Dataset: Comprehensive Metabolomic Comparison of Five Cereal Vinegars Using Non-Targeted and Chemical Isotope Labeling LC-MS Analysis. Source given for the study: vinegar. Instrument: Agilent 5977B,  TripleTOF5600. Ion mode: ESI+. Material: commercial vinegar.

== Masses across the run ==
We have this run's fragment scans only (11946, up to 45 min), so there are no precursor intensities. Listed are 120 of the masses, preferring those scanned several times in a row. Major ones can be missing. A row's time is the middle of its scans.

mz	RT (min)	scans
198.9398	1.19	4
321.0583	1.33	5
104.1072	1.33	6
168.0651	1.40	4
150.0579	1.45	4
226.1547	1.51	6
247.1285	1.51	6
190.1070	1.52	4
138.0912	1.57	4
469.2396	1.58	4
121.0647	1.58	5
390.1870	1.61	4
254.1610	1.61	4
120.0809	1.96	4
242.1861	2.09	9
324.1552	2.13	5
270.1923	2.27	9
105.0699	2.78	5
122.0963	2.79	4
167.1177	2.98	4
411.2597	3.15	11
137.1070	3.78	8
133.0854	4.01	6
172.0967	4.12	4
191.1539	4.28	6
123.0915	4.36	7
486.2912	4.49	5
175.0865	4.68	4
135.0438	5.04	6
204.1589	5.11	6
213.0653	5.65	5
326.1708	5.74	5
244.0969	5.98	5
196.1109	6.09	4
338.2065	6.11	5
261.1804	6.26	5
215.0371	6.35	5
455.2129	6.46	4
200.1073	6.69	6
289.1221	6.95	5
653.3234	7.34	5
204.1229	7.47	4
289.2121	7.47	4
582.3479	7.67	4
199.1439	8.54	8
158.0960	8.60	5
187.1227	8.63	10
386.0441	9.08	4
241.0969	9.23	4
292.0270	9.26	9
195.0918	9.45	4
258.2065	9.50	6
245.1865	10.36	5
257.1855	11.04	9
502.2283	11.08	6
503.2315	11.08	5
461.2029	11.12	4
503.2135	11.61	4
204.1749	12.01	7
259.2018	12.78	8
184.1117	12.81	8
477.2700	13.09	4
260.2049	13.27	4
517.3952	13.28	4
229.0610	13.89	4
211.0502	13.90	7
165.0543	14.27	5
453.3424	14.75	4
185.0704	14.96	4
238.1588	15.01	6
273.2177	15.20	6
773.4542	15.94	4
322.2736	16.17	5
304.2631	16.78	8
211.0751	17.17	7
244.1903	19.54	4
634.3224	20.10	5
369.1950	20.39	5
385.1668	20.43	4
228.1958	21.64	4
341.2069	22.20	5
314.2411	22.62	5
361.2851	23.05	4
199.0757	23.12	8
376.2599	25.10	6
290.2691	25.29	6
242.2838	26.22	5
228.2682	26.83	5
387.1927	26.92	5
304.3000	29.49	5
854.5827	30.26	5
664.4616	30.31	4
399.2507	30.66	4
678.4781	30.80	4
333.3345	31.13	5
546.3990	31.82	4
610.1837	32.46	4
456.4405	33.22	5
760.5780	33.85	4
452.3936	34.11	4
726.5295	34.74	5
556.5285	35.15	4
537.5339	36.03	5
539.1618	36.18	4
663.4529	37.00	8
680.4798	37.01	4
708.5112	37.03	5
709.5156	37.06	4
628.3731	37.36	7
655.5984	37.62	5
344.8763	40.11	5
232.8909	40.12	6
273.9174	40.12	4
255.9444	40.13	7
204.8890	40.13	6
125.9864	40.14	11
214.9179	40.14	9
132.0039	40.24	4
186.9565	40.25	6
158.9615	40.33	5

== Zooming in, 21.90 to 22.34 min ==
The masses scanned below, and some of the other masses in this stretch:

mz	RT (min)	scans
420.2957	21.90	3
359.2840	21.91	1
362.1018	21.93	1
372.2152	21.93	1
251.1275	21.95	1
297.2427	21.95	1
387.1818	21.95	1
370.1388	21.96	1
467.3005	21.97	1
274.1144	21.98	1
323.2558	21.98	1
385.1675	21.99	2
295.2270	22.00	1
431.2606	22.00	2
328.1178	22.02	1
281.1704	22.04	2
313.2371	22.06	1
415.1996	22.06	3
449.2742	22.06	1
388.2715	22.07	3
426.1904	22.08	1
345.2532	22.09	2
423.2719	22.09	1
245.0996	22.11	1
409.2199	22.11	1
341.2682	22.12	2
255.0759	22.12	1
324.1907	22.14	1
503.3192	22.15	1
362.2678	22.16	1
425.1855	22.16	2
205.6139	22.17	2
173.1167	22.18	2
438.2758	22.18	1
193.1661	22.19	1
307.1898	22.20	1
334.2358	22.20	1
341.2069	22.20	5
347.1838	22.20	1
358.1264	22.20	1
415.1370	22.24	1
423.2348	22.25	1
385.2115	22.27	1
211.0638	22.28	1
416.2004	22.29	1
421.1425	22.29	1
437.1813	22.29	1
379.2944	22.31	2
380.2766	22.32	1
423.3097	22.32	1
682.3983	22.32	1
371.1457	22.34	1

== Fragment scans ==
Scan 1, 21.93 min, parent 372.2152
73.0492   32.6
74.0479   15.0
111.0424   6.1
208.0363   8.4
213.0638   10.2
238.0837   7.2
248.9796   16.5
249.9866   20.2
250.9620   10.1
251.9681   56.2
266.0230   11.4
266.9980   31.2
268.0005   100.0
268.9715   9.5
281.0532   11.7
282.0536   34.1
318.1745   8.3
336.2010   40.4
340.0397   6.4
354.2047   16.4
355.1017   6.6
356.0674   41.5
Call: Mass differences fit H2O to 354.2047. No formula scored well. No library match.

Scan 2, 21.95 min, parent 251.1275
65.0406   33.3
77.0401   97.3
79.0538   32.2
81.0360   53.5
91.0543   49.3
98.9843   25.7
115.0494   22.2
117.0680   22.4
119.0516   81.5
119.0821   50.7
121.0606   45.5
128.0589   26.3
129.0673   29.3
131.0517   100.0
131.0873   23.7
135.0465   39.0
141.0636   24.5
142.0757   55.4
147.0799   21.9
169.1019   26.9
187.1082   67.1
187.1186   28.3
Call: Likely formula C14H18O4 ([M+H]+, ion C14H19O4+). Much of the strong signal is not assigned to this ion.

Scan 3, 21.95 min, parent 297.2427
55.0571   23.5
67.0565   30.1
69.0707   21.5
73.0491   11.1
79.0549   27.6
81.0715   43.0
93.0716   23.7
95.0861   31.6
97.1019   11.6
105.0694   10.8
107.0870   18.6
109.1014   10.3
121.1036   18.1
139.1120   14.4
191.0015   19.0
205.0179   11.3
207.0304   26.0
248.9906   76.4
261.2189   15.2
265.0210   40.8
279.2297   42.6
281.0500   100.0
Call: Small ions: 109.1014 C8H13+, 97.1019 C7H13+, 95.0861 C7H11+, 79.0549 C6H7+, 69.0707 C5H9+. No formula scored well. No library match.

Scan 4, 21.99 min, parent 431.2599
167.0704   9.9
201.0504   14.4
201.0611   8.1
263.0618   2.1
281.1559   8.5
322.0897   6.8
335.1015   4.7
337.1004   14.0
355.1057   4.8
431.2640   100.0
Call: Ion formula probably C20H40NaO8+. Another ion of the same compound would help confirm this.

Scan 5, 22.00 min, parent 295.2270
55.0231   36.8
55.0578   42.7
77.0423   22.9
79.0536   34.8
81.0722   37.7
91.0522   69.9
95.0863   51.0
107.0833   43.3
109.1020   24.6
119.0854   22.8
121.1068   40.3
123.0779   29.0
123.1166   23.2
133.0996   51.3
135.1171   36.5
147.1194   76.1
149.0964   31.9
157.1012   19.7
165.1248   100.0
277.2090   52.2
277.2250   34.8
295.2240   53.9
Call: Small ions: 135.1171 C10H15+, 123.1166 C9H15+, 119.0854 C9H11+, 109.1020 C8H13+, 95.0863 C7H11+. No formula scored well. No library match.

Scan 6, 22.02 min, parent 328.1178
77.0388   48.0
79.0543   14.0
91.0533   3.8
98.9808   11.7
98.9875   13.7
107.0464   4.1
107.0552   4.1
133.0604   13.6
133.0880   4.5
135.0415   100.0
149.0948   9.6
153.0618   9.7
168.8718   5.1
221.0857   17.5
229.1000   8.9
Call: Ion formula probably C18H18NO5+. Much of the strong signal is not assigned to this ion.

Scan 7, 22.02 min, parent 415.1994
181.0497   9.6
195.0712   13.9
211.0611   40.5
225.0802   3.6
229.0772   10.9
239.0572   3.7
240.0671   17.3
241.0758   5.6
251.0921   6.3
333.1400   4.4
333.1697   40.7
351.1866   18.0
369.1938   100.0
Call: Mass differences fit CH2O2 to 369.1938, CH2O2 + H2O to 351.1866. Ranked ion formulas (unconfirmed): C18H31N4O5S+ 0.08. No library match.

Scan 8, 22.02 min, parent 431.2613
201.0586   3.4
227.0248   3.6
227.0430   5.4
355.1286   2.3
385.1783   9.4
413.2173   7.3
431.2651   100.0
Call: Ion formula probably C20H40NaO8+. Another ion of the same compound would help confirm this.

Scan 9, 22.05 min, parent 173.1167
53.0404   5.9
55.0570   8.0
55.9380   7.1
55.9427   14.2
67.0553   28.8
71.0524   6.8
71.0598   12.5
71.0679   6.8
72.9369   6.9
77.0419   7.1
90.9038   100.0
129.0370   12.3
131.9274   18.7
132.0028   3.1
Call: Ion formula probably C9H17O3+. This scan alone may not settle the call. Much of the strong signal is not assigned to this ion.

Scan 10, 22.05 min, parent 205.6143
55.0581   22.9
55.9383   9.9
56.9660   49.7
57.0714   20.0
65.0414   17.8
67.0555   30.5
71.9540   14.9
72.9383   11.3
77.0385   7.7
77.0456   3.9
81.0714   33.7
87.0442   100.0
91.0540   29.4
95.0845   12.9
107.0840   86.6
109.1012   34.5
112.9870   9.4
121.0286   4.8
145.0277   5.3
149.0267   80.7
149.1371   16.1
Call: No formula scored well. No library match.

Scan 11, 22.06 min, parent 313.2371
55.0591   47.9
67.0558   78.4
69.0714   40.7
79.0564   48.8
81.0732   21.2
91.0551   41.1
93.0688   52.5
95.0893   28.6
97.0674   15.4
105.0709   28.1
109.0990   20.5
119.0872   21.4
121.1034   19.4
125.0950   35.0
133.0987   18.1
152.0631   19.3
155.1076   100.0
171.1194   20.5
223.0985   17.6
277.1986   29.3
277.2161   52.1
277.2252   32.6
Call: The ion is C18H33O4+. Another ion of the same compound would help confirm this. Much of the strong signal is not assigned to this ion.

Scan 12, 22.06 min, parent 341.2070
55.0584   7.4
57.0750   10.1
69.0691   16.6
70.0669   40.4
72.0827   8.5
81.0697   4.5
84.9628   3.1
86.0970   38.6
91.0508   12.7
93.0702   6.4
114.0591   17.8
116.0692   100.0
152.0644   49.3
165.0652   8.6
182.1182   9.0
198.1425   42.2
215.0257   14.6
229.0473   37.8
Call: Small ions: 93.0702 C7H9+, 86.0970 C5H12N+, 69.0691 C5H9+. No formula scored well. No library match.

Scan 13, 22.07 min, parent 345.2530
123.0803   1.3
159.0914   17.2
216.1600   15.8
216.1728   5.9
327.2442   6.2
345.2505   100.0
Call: Mass differences fit H2O to 327.2442. Small ions: 159.0914 C10H11N2+. No formula scored well. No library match.

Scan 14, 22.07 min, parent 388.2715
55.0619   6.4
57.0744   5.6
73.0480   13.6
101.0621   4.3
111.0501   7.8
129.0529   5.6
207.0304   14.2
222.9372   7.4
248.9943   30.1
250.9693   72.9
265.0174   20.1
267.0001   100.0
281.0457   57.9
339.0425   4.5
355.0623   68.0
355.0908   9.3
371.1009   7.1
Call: Reads as siloxane background ion. This scan alone may not settle the call.

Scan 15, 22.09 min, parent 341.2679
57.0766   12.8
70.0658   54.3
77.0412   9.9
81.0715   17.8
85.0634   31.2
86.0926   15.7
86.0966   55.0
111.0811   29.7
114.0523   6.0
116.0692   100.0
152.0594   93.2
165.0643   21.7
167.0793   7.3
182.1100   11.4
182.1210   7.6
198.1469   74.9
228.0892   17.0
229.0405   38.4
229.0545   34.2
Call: Small ions: 86.0966 C5H12N+, 70.0658 C4H8N+. No formula scored well. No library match.

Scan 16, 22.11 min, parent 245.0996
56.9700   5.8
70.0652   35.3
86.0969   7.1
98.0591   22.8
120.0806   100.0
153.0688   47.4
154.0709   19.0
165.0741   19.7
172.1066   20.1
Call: Small ions: 120.0806 C8H10N+, 86.0969 C5H12N+, 70.0652 C4H8N+. No formula scored well. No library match.

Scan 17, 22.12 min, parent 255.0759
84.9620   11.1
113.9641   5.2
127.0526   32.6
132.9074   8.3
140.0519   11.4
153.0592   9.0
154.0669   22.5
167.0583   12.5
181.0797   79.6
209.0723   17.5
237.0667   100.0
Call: Mass differences fit H2O to 237.0667, CH2O2 to 209.0723. No formula scored well. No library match.

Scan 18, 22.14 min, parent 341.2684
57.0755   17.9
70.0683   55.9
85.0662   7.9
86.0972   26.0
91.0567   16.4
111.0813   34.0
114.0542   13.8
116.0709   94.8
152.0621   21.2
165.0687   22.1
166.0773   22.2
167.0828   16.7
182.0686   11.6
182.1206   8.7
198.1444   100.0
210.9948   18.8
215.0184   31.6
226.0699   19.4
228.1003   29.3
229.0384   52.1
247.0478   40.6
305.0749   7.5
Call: Small ions: 116.0709 C5H10NO2+, 111.0813 C7H11O+, 86.0972 C5H12N+, 85.0662 C5H9O+. No formula scored well. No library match.

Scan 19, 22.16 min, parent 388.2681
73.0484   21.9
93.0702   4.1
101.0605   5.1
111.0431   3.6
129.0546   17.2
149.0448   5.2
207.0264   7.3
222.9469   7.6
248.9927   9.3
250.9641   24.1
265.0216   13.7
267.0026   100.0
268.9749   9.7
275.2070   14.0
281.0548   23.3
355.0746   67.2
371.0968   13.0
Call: Reads as siloxane background ion.

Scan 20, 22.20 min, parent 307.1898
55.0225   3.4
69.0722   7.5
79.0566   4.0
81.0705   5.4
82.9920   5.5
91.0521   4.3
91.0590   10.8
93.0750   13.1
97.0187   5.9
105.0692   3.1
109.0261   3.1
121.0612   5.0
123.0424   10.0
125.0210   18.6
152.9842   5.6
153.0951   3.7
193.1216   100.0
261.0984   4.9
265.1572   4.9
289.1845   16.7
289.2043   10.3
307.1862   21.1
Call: The ion is C18H27O4+.
Peaks: m/z 193.1216 C12H17O2+ | m/z 81.0705 C6H9+
Ranked candidates for C18H26O4 [M+H]+: COC(=O)C=C(C)CCc1c(C)c(OC)c(C)c(C)c1OC: 0.15 | something else: 0.85

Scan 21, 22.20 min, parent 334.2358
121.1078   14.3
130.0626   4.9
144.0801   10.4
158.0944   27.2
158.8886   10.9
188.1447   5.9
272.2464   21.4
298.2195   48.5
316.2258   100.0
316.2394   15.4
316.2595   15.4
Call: Ion formula probably C20H32NO3+.
Peaks: m/z 316.2258 C20H30NO2+ loss of H2O | m/z 188.1447 C13H18N+ | m/z 144.0801 C10H10N+

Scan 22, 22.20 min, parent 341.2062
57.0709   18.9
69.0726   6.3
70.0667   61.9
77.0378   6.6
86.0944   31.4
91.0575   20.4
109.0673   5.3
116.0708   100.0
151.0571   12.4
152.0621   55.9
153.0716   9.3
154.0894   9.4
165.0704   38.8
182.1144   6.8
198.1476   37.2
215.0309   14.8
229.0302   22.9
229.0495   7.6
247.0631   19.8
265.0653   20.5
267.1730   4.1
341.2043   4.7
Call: Small ions: 116.0708 C5H10NO2+, 57.0709 C4H9+. No formula scored well. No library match.

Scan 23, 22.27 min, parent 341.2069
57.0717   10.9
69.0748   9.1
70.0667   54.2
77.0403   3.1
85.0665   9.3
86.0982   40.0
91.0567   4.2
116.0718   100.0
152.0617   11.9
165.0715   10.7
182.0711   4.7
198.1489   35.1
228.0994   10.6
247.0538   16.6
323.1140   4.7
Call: Small ions: 165.0715 C13H9+, 116.0718 C5H10NO2+. No formula scored well. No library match.

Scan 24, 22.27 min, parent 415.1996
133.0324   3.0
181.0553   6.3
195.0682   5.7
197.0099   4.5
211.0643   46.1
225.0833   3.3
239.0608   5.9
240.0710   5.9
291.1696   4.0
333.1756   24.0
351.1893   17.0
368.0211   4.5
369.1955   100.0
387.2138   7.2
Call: Mass differences fit CH2O2 to 369.1955. Ranked ion formulas (unconfirmed): C18H31N4O5S+ 0.10. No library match.

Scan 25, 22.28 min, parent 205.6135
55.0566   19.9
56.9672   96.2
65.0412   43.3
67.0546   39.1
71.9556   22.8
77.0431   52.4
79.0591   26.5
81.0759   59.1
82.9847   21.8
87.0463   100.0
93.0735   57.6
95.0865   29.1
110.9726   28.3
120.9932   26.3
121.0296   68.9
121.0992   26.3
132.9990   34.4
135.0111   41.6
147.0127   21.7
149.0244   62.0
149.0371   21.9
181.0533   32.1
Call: No formula scored well. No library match.

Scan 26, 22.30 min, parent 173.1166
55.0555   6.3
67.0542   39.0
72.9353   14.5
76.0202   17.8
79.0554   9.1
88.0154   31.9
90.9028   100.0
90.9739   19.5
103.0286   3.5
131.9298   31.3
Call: Ion formula probably C9H17O3+. Another ion of the same compound would help confirm this. Much of the strong signal is not assigned to this ion.

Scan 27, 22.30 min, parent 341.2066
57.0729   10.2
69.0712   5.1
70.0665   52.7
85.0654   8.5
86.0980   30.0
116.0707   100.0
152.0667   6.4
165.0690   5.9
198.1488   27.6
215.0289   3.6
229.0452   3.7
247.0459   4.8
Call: Small ions: 116.0707 C5H10NO2+, 85.0654 C5H9O+. No formula scored well. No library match.

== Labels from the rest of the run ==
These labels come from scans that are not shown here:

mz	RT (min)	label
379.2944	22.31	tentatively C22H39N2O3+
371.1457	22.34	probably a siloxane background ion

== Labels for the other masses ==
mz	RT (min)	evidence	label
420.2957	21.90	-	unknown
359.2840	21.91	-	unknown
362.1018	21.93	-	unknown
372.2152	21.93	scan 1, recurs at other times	unknown (perhaps background, or a peak's tail)
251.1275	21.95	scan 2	probably C14H18O4 [M+H]+ (the spectrum may be mixed)
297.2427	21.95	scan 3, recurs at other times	unknown (perhaps background, or a peak's tail)
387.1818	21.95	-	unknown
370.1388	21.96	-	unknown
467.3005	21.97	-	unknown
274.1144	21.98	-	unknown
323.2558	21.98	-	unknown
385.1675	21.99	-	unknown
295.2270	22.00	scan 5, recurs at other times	unknown (perhaps background, or a peak's tail)
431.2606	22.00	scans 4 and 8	tentatively C20H40NaO8+
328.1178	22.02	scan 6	tentatively C18H18NO5+ (the spectrum may be mixed)
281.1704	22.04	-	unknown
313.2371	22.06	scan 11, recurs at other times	probably C18H33O4+ (the spectrum may be mixed) (perhaps background, or a peak's tail)
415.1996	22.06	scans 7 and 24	unknown
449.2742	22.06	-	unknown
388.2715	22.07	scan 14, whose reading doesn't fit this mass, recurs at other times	unknown (perhaps background, or a peak's tail)
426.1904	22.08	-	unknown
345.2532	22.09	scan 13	unknown
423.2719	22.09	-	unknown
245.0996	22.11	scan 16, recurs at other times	unknown (perhaps background, or a peak's tail)
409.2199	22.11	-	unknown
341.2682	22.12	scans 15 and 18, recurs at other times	unknown (perhaps background, or a peak's tail)
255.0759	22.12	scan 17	unknown
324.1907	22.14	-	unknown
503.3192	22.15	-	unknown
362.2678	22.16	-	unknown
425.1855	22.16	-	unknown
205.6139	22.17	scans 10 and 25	unknown
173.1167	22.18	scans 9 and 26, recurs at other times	tentatively C9H17O3+ (the spectrum may be mixed) (perhaps background, or a peak's tail)
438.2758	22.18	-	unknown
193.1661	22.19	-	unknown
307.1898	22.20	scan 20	C18H27O4+
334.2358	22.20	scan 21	tentatively C20H32NO3+
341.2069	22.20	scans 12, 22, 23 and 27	unknown
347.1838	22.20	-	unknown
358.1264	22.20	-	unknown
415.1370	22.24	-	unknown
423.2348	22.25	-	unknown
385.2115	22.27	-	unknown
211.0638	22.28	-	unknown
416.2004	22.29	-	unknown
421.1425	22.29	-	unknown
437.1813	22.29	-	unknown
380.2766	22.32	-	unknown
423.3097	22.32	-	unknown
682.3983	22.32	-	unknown